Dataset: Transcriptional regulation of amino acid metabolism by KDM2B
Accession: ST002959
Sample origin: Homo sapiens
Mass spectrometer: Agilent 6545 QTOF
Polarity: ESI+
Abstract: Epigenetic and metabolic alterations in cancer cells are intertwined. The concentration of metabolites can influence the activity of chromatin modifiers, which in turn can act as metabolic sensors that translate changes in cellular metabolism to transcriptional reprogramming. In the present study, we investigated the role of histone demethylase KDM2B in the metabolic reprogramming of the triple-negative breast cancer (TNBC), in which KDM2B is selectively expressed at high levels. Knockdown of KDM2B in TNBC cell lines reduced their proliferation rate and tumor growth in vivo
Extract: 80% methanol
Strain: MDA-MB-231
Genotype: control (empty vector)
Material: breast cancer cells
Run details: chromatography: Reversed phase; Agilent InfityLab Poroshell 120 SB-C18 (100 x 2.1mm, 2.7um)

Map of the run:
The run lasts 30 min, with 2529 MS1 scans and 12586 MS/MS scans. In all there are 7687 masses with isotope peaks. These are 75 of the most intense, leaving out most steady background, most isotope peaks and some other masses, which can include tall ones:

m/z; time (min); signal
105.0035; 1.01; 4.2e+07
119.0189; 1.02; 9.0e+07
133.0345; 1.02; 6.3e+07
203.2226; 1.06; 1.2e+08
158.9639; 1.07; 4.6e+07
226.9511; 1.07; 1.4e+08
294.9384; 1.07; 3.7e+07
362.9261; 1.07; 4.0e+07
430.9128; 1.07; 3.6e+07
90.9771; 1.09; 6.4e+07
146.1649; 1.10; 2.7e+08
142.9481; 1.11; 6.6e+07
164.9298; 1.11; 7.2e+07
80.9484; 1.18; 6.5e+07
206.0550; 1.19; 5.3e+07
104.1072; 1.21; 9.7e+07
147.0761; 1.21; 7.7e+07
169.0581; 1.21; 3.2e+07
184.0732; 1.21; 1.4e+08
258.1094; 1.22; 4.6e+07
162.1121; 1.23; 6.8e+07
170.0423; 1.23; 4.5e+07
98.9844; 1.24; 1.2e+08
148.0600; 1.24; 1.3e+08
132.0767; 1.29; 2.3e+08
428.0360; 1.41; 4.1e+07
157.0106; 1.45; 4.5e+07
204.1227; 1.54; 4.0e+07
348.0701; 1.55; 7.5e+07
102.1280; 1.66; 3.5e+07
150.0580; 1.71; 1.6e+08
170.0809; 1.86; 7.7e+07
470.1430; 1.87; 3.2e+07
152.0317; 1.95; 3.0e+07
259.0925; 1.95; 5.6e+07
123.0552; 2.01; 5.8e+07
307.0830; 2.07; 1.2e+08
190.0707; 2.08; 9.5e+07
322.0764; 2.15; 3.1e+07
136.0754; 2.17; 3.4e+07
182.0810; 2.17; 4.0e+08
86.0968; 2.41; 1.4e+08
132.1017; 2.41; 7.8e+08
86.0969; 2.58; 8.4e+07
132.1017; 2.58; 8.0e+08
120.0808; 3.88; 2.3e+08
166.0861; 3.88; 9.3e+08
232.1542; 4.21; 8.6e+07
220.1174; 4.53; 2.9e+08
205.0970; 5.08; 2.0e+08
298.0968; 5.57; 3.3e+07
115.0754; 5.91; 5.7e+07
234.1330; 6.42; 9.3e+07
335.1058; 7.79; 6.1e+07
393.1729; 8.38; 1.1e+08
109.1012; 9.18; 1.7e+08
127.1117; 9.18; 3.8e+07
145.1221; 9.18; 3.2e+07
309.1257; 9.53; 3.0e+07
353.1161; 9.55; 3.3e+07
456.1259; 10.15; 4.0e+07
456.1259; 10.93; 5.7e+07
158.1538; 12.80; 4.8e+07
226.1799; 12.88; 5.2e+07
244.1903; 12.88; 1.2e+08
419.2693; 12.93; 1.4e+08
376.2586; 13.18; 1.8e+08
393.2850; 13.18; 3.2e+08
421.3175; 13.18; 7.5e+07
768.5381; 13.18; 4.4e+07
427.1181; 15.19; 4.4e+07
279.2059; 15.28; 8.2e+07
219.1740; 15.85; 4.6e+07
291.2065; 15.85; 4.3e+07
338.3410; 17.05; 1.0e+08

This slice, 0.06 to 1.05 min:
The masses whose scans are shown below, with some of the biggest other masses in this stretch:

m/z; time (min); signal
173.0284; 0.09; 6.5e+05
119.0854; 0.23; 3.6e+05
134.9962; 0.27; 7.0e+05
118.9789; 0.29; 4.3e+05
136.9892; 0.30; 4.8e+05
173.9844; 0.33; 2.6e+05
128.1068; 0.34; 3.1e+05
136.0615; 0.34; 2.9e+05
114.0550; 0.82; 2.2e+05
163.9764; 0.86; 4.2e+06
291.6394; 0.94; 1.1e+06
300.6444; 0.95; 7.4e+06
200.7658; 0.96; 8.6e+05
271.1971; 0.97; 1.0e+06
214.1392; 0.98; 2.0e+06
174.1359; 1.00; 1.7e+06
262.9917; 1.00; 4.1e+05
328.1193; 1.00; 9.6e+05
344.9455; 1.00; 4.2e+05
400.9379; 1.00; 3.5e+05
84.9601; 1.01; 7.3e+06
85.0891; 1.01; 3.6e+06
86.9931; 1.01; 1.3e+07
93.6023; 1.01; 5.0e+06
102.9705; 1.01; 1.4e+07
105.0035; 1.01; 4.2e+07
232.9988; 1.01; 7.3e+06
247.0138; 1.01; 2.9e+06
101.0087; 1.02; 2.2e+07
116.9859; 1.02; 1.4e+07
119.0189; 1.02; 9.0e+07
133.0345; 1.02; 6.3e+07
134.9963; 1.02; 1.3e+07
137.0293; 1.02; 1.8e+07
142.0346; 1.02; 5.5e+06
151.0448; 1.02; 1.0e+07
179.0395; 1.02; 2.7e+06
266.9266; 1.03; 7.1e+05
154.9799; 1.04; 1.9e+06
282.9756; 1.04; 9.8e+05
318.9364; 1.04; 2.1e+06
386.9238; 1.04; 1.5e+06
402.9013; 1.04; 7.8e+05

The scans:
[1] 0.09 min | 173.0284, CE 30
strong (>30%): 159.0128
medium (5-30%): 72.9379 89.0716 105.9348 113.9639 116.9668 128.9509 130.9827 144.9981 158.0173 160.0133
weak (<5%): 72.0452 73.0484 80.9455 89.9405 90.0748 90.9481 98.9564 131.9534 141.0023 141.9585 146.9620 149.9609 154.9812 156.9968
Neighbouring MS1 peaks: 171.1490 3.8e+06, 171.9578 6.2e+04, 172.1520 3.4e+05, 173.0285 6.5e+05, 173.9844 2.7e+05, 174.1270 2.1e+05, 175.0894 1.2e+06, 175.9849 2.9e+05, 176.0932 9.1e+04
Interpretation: Reads as inorganic or metal-containing ion.

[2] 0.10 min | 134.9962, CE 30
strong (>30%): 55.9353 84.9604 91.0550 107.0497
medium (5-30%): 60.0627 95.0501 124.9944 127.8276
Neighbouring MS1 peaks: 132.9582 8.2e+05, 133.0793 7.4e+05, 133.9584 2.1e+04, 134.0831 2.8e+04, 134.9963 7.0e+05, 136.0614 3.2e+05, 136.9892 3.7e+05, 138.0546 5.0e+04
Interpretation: Not annotated.

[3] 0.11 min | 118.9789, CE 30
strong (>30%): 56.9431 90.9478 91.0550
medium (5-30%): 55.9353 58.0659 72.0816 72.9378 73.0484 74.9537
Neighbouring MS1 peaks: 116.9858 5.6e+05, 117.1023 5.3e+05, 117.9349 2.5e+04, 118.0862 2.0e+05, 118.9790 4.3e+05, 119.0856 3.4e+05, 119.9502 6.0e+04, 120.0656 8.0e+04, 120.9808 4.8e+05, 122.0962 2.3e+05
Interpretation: Reads as inorganic or metal-containing ion.

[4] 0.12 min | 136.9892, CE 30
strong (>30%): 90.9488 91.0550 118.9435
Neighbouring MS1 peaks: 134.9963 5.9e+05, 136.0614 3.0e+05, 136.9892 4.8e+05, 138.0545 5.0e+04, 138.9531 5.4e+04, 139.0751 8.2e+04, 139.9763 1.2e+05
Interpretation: Reads as inorganic or metal-containing ion. This scan alone may not settle the call.

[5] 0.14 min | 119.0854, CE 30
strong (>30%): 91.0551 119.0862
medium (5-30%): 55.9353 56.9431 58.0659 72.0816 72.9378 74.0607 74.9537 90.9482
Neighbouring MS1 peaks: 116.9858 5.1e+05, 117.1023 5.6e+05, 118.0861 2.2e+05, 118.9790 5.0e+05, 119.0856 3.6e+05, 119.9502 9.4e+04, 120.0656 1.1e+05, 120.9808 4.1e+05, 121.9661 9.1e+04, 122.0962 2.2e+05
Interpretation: Ion formula C9H11+; adduct and structure open. Possibly formed in the source. The spectrum may be mixed.

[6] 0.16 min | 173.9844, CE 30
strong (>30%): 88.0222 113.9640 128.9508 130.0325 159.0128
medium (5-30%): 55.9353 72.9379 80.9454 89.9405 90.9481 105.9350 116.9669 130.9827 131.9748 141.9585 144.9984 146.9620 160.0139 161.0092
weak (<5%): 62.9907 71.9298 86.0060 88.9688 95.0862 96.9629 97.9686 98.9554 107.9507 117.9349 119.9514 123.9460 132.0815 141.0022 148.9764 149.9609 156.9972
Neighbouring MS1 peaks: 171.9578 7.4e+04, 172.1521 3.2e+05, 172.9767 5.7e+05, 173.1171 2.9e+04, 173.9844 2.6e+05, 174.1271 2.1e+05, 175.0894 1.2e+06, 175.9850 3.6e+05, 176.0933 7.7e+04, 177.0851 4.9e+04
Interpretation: Reads as inorganic or metal-containing ion.

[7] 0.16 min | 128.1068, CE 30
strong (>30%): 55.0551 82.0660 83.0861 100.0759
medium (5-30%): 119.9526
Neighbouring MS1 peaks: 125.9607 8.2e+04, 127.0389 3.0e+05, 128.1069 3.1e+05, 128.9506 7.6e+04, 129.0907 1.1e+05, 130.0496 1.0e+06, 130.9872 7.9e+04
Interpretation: Likely formula C7H13NO ([M+H]+, ion C7H14NO+).
Candidates for C7H13NO [M+H]+, with the chance of each:
N-Cyclohexylformamide, O=CNC1CCCCC1, p=23%
other, p=77%
Annotated peaks:
55.0551 C4H7+ loss of C3H7NO
82.0660 C5H8N+ loss of C2H6O
83.0861 C6H11+ loss of CH3NO
100.0759 C5H10NO+ loss of C2H4

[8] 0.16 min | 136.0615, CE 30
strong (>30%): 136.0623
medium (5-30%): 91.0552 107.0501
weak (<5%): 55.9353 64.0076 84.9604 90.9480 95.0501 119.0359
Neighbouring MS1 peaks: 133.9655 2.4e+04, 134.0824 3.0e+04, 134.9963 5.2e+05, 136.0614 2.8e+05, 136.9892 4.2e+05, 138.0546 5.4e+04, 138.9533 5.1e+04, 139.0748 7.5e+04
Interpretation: Ion formula probably C5H6N5+.

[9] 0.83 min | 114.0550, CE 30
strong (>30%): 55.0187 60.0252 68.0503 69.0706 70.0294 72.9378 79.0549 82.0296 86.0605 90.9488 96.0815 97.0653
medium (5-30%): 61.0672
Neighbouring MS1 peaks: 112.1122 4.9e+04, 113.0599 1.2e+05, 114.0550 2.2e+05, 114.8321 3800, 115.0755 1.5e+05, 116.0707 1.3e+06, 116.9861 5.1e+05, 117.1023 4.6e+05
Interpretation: Ion formula probably C5H8NO2+.

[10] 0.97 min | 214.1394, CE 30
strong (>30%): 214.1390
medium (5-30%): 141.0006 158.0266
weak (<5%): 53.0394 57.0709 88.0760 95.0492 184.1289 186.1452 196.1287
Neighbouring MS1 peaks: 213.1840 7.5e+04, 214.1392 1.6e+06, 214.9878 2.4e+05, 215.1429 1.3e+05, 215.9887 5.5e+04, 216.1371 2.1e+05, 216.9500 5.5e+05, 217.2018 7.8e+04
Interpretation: Losses from the precursor: CO to 186.1452, CH2O to 184.1289.

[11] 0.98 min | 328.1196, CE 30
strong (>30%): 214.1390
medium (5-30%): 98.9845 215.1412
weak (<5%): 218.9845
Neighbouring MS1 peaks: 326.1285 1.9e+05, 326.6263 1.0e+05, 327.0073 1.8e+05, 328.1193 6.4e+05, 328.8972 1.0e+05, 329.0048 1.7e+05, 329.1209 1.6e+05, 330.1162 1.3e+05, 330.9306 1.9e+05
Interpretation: Formula candidates: C15H22NO5S+ 0.10.

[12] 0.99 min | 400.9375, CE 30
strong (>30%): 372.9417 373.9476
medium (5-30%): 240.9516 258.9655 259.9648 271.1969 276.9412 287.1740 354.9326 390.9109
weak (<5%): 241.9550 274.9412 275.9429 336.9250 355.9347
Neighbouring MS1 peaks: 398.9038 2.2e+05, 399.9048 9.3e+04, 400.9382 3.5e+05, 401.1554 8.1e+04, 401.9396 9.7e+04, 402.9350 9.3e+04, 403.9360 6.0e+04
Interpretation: Reads as inorganic or metal-containing ion.

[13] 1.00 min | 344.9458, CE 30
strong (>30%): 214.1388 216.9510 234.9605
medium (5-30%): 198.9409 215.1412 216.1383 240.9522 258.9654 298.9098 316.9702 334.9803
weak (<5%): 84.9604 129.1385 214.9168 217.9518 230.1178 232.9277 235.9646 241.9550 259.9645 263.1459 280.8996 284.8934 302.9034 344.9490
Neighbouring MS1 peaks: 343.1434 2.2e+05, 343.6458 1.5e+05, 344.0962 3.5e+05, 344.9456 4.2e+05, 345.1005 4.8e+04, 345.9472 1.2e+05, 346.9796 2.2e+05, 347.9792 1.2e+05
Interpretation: Reads as inorganic or metal-containing ion.

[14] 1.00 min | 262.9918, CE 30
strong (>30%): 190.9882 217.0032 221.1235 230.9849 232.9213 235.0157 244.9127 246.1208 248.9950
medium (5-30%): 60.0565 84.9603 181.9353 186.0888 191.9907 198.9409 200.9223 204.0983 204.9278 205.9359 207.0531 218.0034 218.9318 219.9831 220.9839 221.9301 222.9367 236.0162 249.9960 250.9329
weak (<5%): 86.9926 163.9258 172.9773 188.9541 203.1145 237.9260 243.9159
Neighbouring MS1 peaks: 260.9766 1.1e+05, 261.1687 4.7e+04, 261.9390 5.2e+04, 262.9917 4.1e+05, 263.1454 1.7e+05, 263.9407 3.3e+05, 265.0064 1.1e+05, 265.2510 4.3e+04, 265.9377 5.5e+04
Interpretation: Reads as inorganic or metal-containing ion. This scan alone may not settle the call.

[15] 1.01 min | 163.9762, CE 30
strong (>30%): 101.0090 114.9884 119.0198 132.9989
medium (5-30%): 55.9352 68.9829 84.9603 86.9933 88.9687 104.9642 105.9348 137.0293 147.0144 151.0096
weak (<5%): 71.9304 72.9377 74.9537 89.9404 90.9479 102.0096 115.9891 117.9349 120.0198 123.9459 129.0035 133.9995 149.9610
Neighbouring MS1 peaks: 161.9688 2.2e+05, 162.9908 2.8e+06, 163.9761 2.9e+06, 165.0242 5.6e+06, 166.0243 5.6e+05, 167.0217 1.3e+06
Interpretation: Reads as inorganic or metal-containing ion. This scan alone may not settle the call.

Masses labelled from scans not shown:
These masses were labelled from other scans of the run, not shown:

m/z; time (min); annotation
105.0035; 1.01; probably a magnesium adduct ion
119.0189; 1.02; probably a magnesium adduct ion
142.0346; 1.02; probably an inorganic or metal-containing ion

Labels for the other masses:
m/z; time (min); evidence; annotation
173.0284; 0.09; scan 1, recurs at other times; probably an inorganic or metal-containing ion (perhaps background, or a peak's tail)
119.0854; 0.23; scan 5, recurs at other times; probably C9H11+ (the spectrum may be mixed) (perhaps background, or a peak's tail)
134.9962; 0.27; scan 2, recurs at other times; unassigned (perhaps background, or a peak's tail)
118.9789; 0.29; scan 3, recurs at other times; probably an inorganic or metal-containing ion (perhaps background, or a peak's tail)
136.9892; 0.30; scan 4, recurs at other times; probably an inorganic or metal-containing ion (perhaps background, or a peak's tail)
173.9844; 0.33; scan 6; probably an inorganic or metal-containing ion
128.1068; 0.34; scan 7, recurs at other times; probably C7H13NO [M+H]+ (perhaps background, or a peak's tail)
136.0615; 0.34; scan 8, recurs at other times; tentatively C5H6N5+ (perhaps background, or a peak's tail)
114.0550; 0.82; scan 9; tentatively C5H8NO2+
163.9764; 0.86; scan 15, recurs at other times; probably an inorganic or metal-containing ion (perhaps background, or a peak's tail)
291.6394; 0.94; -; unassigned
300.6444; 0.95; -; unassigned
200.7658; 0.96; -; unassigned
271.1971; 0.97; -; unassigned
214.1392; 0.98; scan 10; unassigned
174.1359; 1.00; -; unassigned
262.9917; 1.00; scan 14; probably an inorganic or metal-containing ion
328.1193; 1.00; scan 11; unassigned
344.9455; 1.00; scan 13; probably an inorganic or metal-containing ion
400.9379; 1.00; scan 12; probably an inorganic or metal-containing ion
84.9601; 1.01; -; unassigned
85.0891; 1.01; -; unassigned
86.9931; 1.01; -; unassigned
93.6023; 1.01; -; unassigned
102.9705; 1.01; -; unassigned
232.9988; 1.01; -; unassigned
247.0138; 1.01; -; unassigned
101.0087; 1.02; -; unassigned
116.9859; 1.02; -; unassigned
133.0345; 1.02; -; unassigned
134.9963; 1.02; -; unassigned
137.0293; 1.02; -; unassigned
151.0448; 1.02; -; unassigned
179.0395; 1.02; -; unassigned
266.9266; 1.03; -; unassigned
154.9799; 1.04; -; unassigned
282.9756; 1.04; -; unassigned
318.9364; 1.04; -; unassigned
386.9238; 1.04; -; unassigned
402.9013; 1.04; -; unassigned